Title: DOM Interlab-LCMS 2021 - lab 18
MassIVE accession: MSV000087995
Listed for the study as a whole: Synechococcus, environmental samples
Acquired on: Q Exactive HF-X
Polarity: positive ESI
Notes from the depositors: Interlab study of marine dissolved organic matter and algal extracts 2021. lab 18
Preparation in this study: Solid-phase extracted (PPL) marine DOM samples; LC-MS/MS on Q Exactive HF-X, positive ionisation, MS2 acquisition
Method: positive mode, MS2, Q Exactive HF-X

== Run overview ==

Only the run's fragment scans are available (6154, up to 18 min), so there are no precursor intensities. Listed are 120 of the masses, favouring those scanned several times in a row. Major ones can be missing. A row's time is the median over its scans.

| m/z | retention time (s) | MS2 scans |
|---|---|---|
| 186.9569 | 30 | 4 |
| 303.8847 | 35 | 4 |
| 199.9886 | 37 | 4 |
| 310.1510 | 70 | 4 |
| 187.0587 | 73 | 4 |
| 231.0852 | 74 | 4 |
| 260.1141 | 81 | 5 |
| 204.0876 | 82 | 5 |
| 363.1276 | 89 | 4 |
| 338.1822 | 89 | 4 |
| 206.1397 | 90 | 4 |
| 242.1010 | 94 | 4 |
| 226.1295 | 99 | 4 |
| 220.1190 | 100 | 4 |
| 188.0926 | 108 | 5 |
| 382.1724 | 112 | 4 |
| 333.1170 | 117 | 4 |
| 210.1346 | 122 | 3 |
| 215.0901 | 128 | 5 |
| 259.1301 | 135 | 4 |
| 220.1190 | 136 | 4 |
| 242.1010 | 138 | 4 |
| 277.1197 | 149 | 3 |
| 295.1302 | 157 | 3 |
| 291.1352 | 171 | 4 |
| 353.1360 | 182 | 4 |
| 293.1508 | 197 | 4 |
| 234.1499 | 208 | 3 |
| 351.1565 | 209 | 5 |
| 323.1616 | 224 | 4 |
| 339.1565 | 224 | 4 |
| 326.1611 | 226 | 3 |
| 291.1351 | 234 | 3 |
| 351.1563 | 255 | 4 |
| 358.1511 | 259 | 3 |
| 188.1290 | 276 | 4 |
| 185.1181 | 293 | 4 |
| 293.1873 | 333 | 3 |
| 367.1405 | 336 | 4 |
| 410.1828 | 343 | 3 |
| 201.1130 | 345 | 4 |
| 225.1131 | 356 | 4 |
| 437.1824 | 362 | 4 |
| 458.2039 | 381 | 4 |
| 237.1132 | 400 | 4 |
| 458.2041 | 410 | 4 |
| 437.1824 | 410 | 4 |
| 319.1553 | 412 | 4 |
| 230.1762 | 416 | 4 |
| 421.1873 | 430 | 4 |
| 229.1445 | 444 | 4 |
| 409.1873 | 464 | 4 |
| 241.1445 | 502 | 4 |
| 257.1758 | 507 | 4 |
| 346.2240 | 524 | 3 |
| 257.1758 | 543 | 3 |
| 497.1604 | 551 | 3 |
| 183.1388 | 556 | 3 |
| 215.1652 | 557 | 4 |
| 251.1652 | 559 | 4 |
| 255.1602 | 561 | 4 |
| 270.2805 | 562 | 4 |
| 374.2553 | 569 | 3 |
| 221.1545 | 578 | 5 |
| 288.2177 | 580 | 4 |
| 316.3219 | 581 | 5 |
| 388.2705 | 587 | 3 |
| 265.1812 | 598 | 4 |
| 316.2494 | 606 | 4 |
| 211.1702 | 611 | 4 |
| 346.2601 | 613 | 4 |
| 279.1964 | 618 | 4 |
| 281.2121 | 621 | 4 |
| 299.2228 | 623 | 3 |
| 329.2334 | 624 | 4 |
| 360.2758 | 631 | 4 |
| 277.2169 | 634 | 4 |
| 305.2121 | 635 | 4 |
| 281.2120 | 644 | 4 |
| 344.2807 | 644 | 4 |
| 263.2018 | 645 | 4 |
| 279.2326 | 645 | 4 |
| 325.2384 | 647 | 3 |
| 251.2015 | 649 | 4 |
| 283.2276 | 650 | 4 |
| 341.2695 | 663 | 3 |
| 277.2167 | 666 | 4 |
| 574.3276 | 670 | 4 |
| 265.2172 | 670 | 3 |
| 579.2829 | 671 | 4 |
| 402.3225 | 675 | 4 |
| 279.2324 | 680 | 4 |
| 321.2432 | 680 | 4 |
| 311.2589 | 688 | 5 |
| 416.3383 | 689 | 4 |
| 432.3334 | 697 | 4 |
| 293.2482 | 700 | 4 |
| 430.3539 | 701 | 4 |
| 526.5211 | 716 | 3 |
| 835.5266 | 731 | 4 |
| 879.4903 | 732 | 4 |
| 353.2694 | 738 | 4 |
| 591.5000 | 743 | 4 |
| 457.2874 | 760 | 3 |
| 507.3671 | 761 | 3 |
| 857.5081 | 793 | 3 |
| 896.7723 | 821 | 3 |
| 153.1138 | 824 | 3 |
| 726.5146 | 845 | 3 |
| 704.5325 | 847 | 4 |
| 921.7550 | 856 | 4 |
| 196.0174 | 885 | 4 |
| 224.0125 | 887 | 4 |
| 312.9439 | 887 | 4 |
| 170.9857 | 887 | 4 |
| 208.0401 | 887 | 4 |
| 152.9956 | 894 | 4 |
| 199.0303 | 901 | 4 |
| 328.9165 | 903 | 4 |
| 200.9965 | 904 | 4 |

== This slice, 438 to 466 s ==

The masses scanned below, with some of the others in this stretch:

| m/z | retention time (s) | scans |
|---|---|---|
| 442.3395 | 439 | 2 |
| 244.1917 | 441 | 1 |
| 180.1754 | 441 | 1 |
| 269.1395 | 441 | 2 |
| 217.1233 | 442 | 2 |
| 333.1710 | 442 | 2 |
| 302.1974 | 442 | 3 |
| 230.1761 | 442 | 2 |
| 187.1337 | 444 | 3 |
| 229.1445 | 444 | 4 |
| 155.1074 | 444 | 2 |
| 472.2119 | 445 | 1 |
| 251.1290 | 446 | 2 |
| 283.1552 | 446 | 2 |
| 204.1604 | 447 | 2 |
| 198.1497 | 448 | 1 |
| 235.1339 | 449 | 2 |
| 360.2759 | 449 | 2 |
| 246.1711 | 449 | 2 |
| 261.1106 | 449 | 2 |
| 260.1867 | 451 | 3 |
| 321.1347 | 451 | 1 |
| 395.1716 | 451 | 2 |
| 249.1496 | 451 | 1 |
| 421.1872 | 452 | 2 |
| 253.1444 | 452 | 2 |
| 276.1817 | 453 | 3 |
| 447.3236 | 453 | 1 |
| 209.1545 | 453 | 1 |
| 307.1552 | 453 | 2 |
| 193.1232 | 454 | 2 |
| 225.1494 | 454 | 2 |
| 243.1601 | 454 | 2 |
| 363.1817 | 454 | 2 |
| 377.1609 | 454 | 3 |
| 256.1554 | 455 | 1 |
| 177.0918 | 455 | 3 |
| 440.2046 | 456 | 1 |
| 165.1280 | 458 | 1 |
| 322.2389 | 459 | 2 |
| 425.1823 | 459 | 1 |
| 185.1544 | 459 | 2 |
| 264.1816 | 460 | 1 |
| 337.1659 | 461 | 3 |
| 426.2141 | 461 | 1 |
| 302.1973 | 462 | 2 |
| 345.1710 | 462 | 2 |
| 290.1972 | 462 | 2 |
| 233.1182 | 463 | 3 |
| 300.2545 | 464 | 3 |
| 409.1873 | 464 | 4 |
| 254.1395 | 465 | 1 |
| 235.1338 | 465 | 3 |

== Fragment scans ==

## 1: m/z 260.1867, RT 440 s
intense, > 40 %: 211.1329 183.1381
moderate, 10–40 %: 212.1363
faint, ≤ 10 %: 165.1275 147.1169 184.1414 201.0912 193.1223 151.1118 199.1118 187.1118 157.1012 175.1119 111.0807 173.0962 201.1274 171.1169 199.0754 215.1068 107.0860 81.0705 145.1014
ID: Likely formula C13H22O4 ([M+NH4]+, ion C13H26NO4+).
Fragment ions:
  m/z 147.1169 C11H15+
  m/z 151.1118 C10H15O+
  m/z 157.1012 C12H13+
  m/z 165.1275 C11H17O+
  m/z 183.1381 C11H19O2+
  m/z 193.1223 C12H17O2+
  m/z 211.1329 C12H19O3+

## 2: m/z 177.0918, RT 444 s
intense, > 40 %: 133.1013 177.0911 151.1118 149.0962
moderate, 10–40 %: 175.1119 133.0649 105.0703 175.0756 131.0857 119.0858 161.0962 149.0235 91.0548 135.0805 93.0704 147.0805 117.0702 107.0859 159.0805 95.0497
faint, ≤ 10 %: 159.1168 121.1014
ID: Ion formula C11H13O2+; adduct and structure open.
Fragment ions:
  m/z 91.0548 C7H7+
  m/z 93.0704 C7H9+
  m/z 95.0497 C6H7O+
  m/z 105.0703 C8H9+
  m/z 107.0859 C8H11+
  m/z 117.0702 C9H9+
  m/z 119.0858 C9H11+
  m/z 131.0857 C10H11+
  m/z 133.0649 C9H9O+
  m/z 133.1013 C10H13+
  m/z 135.0805 C9H11O+
  m/z 147.0805 C10H11O+
  m/z 149.0962 C10H13O+
  m/z 159.0805 C11H11O+
  m/z 177.0911 C11H13O2+ (precursor)

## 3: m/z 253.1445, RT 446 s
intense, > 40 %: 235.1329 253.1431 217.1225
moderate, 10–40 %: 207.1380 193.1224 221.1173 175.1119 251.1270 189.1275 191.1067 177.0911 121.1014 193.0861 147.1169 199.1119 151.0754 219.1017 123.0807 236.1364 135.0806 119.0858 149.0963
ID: Ion formula C14H21O4+; adduct and structure open.
Fragment ions:
  m/z 119.0858 C9H11+
  m/z 123.0807 C8H11O+
  m/z 135.0806 C9H11O+
  m/z 147.1169 C11H15+
  m/z 149.0963 C10H13O+
  m/z 151.0754 C9H11O2+
  m/z 175.1119 C12H15O+
  m/z 177.0911 C11H13O2+
  m/z 189.1275 C13H17O+
  m/z 191.1067 C12H15O2+
  m/z 193.0861 C11H13O3+
  m/z 193.1224 C12H17O2+
  m/z 199.1119 C14H15O+
  m/z 207.1380 C13H19O2+
  m/z 217.1225 C14H17O2+
  m/z 219.1017 C13H15O3+
  m/z 221.1173 C13H17O3+
  m/z 235.1329 C14H19O3+
  m/z 253.1431 C14H21O4+ (precursor)

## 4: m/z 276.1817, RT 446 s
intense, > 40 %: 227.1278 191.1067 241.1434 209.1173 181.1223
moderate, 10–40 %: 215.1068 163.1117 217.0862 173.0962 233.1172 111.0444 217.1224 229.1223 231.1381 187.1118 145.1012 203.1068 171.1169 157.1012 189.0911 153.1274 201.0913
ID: Likely formula C13H22O5 ([M+NH4]+, ion C13H26NO5+).
Fragment ions:
  m/z 111.0444 C6H7O2+
  m/z 145.1012 C11H13+
  m/z 153.1274 C10H17O+
  m/z 157.1012 C12H13+
  m/z 163.1117 C11H15O+
  m/z 173.0962 C12H13O+
  m/z 181.1223 C11H17O2+
  m/z 187.1118 C13H15O+
  m/z 191.1067 C12H15O2+
  m/z 209.1173 C12H17O3+
  m/z 227.1278 C12H19O4+
  m/z 241.1434 C13H21O4+

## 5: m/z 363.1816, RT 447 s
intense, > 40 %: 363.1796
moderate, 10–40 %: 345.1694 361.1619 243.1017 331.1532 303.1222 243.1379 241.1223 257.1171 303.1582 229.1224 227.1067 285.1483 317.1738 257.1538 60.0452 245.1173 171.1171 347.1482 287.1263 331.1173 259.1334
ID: Likely formula C20H26O6 ([M+H]+, ion C20H27O6+).
Fragment ions:
  m/z 171.1171 C13H15+
  m/z 227.1067 C15H15O2+
  m/z 229.1224 C15H17O2+
  m/z 241.1223 C16H17O2+
  m/z 243.1017 C15H15O3+
  m/z 243.1379 C16H19O2+
  m/z 245.1173 C15H17O3+
  m/z 257.1171 C16H17O3+
  m/z 257.1538 C17H21O2+
  m/z 259.1334 C16H19O3+
  m/z 285.1483 C18H21O3+
  m/z 303.1222 C17H19O5+
  m/z 303.1582 C18H23O4+
  m/z 317.1738 C19H25O4+
  m/z 331.1532 C19H23O5+
  m/z 345.1694 C20H25O5+
  m/z 347.1482 C19H23O6+
  m/z 363.1796 C20H27O6+ (precursor)

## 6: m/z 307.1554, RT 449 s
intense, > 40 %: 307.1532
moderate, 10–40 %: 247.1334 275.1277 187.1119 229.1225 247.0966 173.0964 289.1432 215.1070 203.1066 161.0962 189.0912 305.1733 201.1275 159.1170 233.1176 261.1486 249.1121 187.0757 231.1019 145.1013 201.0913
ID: Likely formula C17H22O5 ([M+H]+, ion C17H23O5+).
Fragment ions:
  m/z 145.1013 C11H13+
  m/z 159.1170 C12H15+
  m/z 161.0962 C11H13O+
  m/z 173.0964 C12H13O+
  m/z 187.0757 C12H11O2+
  m/z 187.1119 C13H15O+
  m/z 189.0912 C12H13O2+
  m/z 201.0913 C13H13O2+
  m/z 201.1275 C14H17O+
  m/z 203.1066 C13H15O2+
  m/z 215.1070 C14H15O2+
  m/z 229.1225 C15H17O2+
  m/z 231.1019 C14H15O3+
  m/z 233.1176 C14H17O3+
  m/z 247.0966 C14H15O4+
  m/z 247.1334 C15H19O3+
  m/z 249.1121 C14H17O4+
  m/z 261.1486 C16H21O3+
  m/z 275.1277 C16H19O4+
  m/z 289.1432 C17H21O4+
  m/z 307.1532 C17H23O5+ (precursor)

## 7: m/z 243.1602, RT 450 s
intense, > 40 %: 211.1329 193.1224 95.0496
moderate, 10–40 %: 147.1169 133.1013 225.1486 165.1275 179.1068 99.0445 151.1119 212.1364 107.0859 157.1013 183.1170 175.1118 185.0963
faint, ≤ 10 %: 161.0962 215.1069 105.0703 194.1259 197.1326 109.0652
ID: Comes out with scan 1, and the two masses fit one molecule, C13H22O4, as [M+NH4]+ there and [M+H]+ here. So this ion is probably C13H23O4+.
Fragment ions:
  m/z 95.0496 C6H7O+
  m/z 99.0445 C5H7O2+
  m/z 105.0703 C8H9+
  m/z 107.0859 C8H11+
  m/z 109.0652 C7H9O+
  m/z 133.1013 C10H13+
  m/z 147.1169 C11H15+
  m/z 151.1119 C10H15O+
  m/z 157.1013 C12H13+
  m/z 161.0962 C11H13O+
  m/z 165.1275 C11H17O+
  m/z 175.1118 C12H15O+
  m/z 179.1068 C11H15O2+
  m/z 193.1224 C12H17O2+
  m/z 211.1329 C12H19O3+
  m/z 225.1486 C13H21O3+

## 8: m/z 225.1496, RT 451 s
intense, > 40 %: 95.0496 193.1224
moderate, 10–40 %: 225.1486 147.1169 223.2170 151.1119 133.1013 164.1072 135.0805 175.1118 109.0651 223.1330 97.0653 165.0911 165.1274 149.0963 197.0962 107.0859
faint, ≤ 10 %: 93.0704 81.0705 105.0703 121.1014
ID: Ion formula C13H21O3+; adduct and structure open.
Fragment ions:
  m/z 81.0705 C6H9+
  m/z 93.0704 C7H9+
  m/z 95.0496 C6H7O+
  m/z 97.0653 C6H9O+
  m/z 105.0703 C8H9+
  m/z 107.0859 C8H11+
  m/z 109.0651 C7H9O+
  m/z 133.1013 C10H13+
  m/z 135.0805 C9H11O+
  m/z 147.1169 C11H15+
  m/z 149.0963 C10H13O+
  m/z 151.1119 C10H15O+
  m/z 165.0911 C10H13O2+
  m/z 165.1274 C11H17O+
  m/z 175.1118 C12H15O+
  m/z 193.1224 C12H17O2+
  m/z 225.1486 C13H21O3+ (precursor)

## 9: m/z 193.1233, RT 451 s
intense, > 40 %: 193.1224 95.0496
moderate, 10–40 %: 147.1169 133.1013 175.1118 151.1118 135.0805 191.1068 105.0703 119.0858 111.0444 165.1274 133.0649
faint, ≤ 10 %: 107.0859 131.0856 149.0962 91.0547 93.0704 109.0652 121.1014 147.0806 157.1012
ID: Ion formula C12H17O2+; adduct and structure open.
Fragment ions:
  m/z 91.0547 C7H7+
  m/z 93.0704 C7H9+
  m/z 95.0496 C6H7O+
  m/z 105.0703 C8H9+
  m/z 107.0859 C8H11+
  m/z 109.0652 C7H9O+
  m/z 111.0444 C6H7O2+
  m/z 119.0858 C9H11+
  m/z 131.0856 C10H11+
  m/z 133.0649 C9H9O+
  m/z 133.1013 C10H13+
  m/z 135.0805 C9H11O+
  m/z 147.0806 C10H11O+
  m/z 147.1169 C11H15+
  m/z 149.0962 C10H13O+
  m/z 151.1118 C10H15O+
  m/z 157.1012 C12H13+
  m/z 165.1274 C11H17O+
  m/z 175.1118 C12H15O+
  m/z 193.1224 C12H17O2+ (precursor)

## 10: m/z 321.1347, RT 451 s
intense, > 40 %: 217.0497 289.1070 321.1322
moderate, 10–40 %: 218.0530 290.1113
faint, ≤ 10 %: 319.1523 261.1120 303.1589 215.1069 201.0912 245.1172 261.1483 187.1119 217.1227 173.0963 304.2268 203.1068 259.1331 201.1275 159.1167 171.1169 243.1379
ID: Likely formula C17H20O6 ([M+H]+, ion C17H21O6+).
Fragment ions:
  m/z 159.1167 C12H15+
  m/z 171.1169 C13H15+
  m/z 173.0963 C12H13O+
  m/z 187.1119 C13H15O+
  m/z 201.0912 C13H13O2+
  m/z 201.1275 C14H17O+
  m/z 203.1068 C13H15O2+
  m/z 215.1069 C14H15O2+
  m/z 217.0497 C12H9O4+
  m/z 217.1227 C14H17O2+
  m/z 243.1379 C16H19O2+
  m/z 245.1172 C15H17O3+
  m/z 259.1331 C16H19O3+
  m/z 261.1120 C15H17O4+
  m/z 289.1070 C16H17O5+
  m/z 321.1322 C17H21O6+ (precursor)

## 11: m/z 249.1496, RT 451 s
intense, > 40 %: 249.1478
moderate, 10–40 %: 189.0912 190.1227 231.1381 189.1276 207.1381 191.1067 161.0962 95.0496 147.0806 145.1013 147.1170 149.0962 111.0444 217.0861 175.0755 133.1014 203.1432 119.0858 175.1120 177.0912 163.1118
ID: Likely formula C15H20O3 ([M+H]+, ion C15H21O3+).
Fragment ions:
  m/z 95.0496 C6H7O+
  m/z 111.0444 C6H7O2+
  m/z 119.0858 C9H11+
  m/z 133.1014 C10H13+
  m/z 145.1013 C11H13+
  m/z 147.0806 C10H11O+
  m/z 147.1170 C11H15+
  m/z 149.0962 C10H13O+
  m/z 161.0962 C11H13O+
  m/z 163.1118 C11H15O+
  m/z 175.0755 C11H11O2+
  m/z 175.1120 C12H15O+
  m/z 177.0912 C11H13O2+
  m/z 189.0912 C12H13O2+
  m/z 189.1276 C13H17O+
  m/z 191.1067 C12H15O2+
  m/z 203.1432 C14H19O+
  m/z 207.1381 C13H19O2+
  m/z 231.1381 C15H19O2+
  m/z 249.1478 C15H21O3+ (precursor)

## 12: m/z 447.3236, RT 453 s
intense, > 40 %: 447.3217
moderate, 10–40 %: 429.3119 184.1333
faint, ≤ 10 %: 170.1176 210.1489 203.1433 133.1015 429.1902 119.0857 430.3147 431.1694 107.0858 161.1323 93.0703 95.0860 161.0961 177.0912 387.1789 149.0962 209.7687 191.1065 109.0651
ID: Ion formula probably C26H43N2O4+.
Fragment ions:
  m/z 93.0703 C7H9+
  m/z 95.0860 C7H11+
  m/z 107.0858 C8H11+
  m/z 109.0651 C7H9O+
  m/z 119.0857 C9H11+
  m/z 133.1015 C10H13+
  m/z 149.0962 C10H13O+
  m/z 161.0961 C11H13O+
  m/z 161.1323 C12H17+
  m/z 170.1176 C9H16NO2+
  m/z 177.0912 C11H13O2+
  m/z 184.1333 C10H18NO2+
  m/z 191.1065 C12H15O2+
  m/z 203.1433 C14H19O+
  m/z 210.1489 C12H20NO2+
  m/z 429.3119 C26H41N2O3+
  m/z 447.3217 C26H43N2O4+ (precursor)

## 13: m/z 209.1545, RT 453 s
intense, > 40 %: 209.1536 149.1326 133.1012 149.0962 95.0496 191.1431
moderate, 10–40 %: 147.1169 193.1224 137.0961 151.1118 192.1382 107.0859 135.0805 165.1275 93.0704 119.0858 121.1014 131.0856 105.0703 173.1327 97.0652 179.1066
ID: Ion formula C13H21O2+; adduct and structure open.
Fragment ions:
  m/z 93.0704 C7H9+
  m/z 95.0496 C6H7O+
  m/z 97.0652 C6H9O+
  m/z 105.0703 C8H9+
  m/z 107.0859 C8H11+
  m/z 119.0858 C9H11+
  m/z 131.0856 C10H11+
  m/z 133.1012 C10H13+
  m/z 135.0805 C9H11O+
  m/z 137.0961 C9H13O+
  m/z 147.1169 C11H15+
  m/z 149.0962 C10H13O+
  m/z 149.1326 C11H17+
  m/z 151.1118 C10H15O+
  m/z 165.1275 C11H17O+
  m/z 173.1327 C13H17+
  m/z 179.1066 C11H15O2+
  m/z 191.1431 C13H19O+
  m/z 193.1224 C12H17O2+
  m/z 209.1536 C13H21O2+ (precursor)

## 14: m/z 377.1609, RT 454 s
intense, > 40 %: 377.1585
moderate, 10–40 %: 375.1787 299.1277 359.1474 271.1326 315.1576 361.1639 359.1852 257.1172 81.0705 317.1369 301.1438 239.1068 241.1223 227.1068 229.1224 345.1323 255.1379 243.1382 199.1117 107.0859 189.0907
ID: Likely formula C20H24O7 ([M+H]+, ion C20H25O7+).
Fragment ions:
  m/z 81.0705 C6H9+
  m/z 107.0859 C8H11+
  m/z 189.0907 C12H13O2+
  m/z 199.1117 C14H15O+
  m/z 227.1068 C15H15O2+
  m/z 229.1224 C15H17O2+
  m/z 239.1068 C16H15O2+
  m/z 241.1223 C16H17O2+
  m/z 243.1382 C16H19O2+
  m/z 255.1379 C17H19O2+
  m/z 257.1172 C16H17O3+
  m/z 271.1326 C17H19O3+
  m/z 299.1277 C18H19O4+
  m/z 301.1438 C18H21O4+
  m/z 345.1323 C19H21O6+
  m/z 377.1585 C20H25O7+ (precursor)

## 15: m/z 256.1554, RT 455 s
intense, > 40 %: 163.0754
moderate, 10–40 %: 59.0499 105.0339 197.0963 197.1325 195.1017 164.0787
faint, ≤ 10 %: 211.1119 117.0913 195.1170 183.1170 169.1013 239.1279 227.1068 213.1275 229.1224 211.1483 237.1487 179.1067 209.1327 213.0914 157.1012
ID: Likely formula C13H18O4 ([M+NH4]+, ion C13H22NO4+).
Fragment ions:
  m/z 59.0499 C3H7O+
  m/z 105.0339 C7H5O+
  m/z 117.0913 C6H13O2+
  m/z 157.1012 C12H13+
  m/z 163.0754 C10H11O2+
  m/z 179.1067 C11H15O2+
  m/z 195.1017 C11H15O3+
  m/z 239.1279 C13H19O4+

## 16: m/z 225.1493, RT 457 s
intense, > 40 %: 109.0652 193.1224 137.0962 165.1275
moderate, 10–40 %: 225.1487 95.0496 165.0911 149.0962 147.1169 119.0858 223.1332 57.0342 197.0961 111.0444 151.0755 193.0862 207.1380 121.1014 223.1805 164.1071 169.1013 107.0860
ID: Likely formula C13H20O3 ([M+H]+, ion C13H21O3+).
Fragment ions:
  m/z 57.0342 C3H5O+
  m/z 95.0496 C6H7O+
  m/z 107.0860 C8H11+
  m/z 109.0652 C7H9O+
  m/z 111.0444 C6H7O2+
  m/z 119.0858 C9H11+
  m/z 137.0962 C9H13O+
  m/z 147.1169 C11H15+
  m/z 149.0962 C10H13O+
  m/z 151.0755 C9H11O2+
  m/z 165.0911 C10H13O2+
  m/z 165.1275 C11H17O+
  m/z 193.1224 C12H17O2+
  m/z 207.1380 C13H19O2+
  m/z 225.1487 C13H21O3+ (precursor)

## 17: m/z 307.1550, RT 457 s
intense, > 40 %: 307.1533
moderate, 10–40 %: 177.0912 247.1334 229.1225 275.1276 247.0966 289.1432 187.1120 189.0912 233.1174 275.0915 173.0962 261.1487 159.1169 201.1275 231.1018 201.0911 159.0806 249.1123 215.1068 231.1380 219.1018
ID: Likely formula C17H22O5 ([M+H]+, ion C17H23O5+).
Fragment ions:
  m/z 159.0806 C11H11O+
  m/z 159.1169 C12H15+
  m/z 173.0962 C12H13O+
  m/z 177.0912 C11H13O2+
  m/z 187.1120 C13H15O+
  m/z 189.0912 C12H13O2+
  m/z 201.0911 C13H13O2+
  m/z 201.1275 C14H17O+
  m/z 215.1068 C14H15O2+
  m/z 219.1018 C13H15O3+
  m/z 229.1225 C15H17O2+
  m/z 231.1018 C14H15O3+
  m/z 231.1380 C15H19O2+
  m/z 233.1174 C14H17O3+
  m/z 247.0966 C14H15O4+
  m/z 247.1334 C15H19O3+
  m/z 249.1123 C14H17O4+
  m/z 261.1487 C16H21O3+
  m/z 275.1276 C16H19O4+
  m/z 289.1432 C17H21O4+
  m/z 307.1533 C17H23O5+ (precursor)

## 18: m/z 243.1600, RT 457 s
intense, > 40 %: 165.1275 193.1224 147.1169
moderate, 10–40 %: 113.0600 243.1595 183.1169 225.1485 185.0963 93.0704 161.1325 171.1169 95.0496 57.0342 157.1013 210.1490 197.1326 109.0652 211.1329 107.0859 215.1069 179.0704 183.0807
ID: This mass peaks at the same time as that of scan 1, and together they fit one molecule, C13H22O4, as [M+NH4]+ there and [M+H]+ here. The ion is then C13H23O4+.
Fragment ions:
  m/z 57.0342 C3H5O+
  m/z 93.0704 C7H9+
  m/z 95.0496 C6H7O+
  m/z 107.0859 C8H11+
  m/z 109.0652 C7H9O+
  m/z 113.0600 C6H9O2+
  m/z 147.1169 C11H15+
  m/z 157.1013 C12H13+
  m/z 161.1325 C12H17+
  m/z 165.1275 C11H17O+
  m/z 171.1169 C13H15+
  m/z 193.1224 C12H17O2+
  m/z 211.1329 C12H19O3+
  m/z 225.1485 C13H21O3+
  m/z 243.1595 C13H23O4+ (precursor)

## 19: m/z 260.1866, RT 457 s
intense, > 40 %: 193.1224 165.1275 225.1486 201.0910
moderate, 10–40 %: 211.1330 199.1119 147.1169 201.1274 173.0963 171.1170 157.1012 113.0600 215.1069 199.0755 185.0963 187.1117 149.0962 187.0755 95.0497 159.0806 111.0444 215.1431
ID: Likely formula C13H22O4 ([M+NH4]+, ion C13H26NO4+).
Fragment ions:
  m/z 95.0497 C6H7O+
  m/z 111.0444 C6H7O2+
  m/z 113.0600 C6H9O2+
  m/z 147.1169 C11H15+
  m/z 149.0962 C10H13O+
  m/z 157.1012 C12H13+
  m/z 165.1275 C11H17O+
  m/z 171.1170 C13H15+
  m/z 193.1224 C12H17O2+
  m/z 211.1330 C12H19O3+
  m/z 225.1486 C13H21O3+

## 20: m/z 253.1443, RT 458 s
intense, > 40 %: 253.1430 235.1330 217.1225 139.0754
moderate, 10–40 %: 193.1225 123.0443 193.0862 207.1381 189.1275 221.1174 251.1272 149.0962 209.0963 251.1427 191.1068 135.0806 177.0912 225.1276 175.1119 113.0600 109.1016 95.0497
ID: Ion formula C14H21O4+; adduct and structure open.
Fragment ions:
  m/z 95.0497 C6H7O+
  m/z 109.1016 C8H13+
  m/z 113.0600 C6H9O2+
  m/z 123.0443 C7H7O2+
  m/z 135.0806 C9H11O+
  m/z 139.0754 C8H11O2+
  m/z 149.0962 C10H13O+
  m/z 175.1119 C12H15O+
  m/z 177.0912 C11H13O2+
  m/z 189.1275 C13H17O+
  m/z 191.1068 C12H15O2+
  m/z 193.0862 C11H13O3+
  m/z 193.1225 C12H17O2+
  m/z 207.1381 C13H19O2+
  m/z 217.1225 C14H17O2+
  m/z 221.1174 C13H17O3+
  m/z 235.1330 C14H19O3+
  m/z 253.1430 C14H21O4+ (precursor)

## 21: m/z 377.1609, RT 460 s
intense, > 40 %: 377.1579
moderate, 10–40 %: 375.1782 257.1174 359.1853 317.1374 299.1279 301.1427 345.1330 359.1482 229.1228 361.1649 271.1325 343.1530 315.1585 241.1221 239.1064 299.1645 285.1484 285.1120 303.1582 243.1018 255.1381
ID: Likely formula C20H24O7 ([M+H]+, ion C20H25O7+).
Fragment ions:
  m/z 229.1228 C15H17O2+
  m/z 239.1064 C16H15O2+
  m/z 241.1221 C16H17O2+
  m/z 243.1018 C15H15O3+
  m/z 255.1381 C17H19O2+
  m/z 257.1174 C16H17O3+
  m/z 271.1325 C17H19O3+
  m/z 285.1120 C17H17O4+
  m/z 285.1484 C18H21O3+
  m/z 299.1279 C18H19O4+
  m/z 299.1645 C19H23O3+
  m/z 301.1427 C18H21O4+
  m/z 303.1582 C18H23O4+
  m/z 315.1585 C19H23O4+
  m/z 317.1374 C18H21O5+
  m/z 345.1330 C19H21O6+
  m/z 359.1482 C20H23O6+
  m/z 377.1579 C20H25O7+ (precursor)

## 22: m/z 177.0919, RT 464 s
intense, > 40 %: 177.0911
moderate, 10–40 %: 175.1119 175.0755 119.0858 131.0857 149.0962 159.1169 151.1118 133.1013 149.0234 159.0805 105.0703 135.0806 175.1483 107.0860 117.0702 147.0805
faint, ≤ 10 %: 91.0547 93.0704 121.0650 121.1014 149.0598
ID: Ion formula C11H13O2+; adduct and structure open.
Fragment ions:
  m/z 91.0547 C7H7+
  m/z 93.0704 C7H9+
  m/z 105.0703 C8H9+
  m/z 107.0860 C8H11+
  m/z 117.0702 C9H9+
  m/z 119.0858 C9H11+
  m/z 121.0650 C8H9O+
  m/z 131.0857 C10H11+
  m/z 133.1013 C10H13+
  m/z 135.0806 C9H11O+
  m/z 147.0805 C10H11O+
  m/z 149.0598 C9H9O2+
  m/z 149.0962 C10H13O+
  m/z 159.0805 C11H11O+
  m/z 177.0911 C11H13O2+ (precursor)

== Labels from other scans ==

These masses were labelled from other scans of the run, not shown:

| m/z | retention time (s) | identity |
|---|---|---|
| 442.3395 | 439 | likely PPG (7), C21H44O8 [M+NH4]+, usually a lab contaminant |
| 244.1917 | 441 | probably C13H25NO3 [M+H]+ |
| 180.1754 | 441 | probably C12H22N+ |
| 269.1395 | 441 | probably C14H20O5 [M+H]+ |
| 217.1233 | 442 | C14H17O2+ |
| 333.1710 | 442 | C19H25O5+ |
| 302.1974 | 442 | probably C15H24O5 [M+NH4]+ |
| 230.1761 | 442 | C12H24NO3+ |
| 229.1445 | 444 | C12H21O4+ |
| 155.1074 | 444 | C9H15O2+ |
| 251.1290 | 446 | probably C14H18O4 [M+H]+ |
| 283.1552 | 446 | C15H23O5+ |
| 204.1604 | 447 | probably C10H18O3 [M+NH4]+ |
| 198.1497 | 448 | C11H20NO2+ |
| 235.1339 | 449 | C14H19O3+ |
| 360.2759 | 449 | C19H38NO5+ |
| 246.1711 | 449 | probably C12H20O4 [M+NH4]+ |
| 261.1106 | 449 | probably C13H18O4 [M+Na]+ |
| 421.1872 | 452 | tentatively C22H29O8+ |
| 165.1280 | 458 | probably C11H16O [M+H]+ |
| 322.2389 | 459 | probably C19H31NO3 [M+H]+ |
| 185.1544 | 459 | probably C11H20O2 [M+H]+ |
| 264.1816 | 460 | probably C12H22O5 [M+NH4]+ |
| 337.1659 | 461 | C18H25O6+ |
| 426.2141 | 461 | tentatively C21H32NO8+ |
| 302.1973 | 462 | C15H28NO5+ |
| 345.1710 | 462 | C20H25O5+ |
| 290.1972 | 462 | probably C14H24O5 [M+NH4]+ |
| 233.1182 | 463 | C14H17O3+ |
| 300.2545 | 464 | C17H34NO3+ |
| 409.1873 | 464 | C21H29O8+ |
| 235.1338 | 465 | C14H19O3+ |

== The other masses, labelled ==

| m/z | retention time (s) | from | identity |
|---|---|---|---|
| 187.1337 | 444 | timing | probably [M+H]+ of the molecule that gives 204.1604 (C10H18O3) |
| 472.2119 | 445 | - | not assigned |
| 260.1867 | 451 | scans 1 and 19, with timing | probably [M+NH4]+ of the molecule that gives 243.1601 (C13H22O4) |
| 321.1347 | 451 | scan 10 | probably C17H20O6 [M+H]+ |
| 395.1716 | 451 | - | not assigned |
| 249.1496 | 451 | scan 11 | probably C15H20O3 [M+H]+ |
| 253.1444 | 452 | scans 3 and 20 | C14H21O4+ |
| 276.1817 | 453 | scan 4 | probably C13H22O5 [M+NH4]+ |
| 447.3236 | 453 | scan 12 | tentatively C26H43N2O4+ |
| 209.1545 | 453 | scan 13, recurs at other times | C13H21O2+ (perhaps background, or a peak's tail) |
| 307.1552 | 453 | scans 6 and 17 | probably C17H22O5 [M+H]+ |
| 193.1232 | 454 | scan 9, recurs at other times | C12H17O2+ (perhaps background, or a peak's tail) |
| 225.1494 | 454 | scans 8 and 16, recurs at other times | probably C13H20O3 [M+H]+ (perhaps background, or a peak's tail) |
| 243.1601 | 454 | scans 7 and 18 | probably C13H22O4 [M+H]+ |
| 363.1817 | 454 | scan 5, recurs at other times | probably C20H26O6 [M+H]+ (perhaps background, or a peak's tail) |
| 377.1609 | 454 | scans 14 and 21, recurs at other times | probably C20H24O7 [M+H]+ (perhaps background, or a peak's tail) |
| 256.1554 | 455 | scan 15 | probably C13H18O4 [M+NH4]+ |
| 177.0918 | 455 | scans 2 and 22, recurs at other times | C11H13O2+ (perhaps background, or a peak's tail) |
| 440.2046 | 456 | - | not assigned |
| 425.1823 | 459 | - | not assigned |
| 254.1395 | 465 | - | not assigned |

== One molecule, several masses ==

- At 447 s, 2 masses probably come from one molecule, C10H18O3: 204.1604 [M+NH4]+ and 187.1337 [M+H]+.
- At 454 s, 2 masses probably come from one molecule, C13H22O4: 243.1601 [M+H]+ and 260.1867 [M+NH4]+.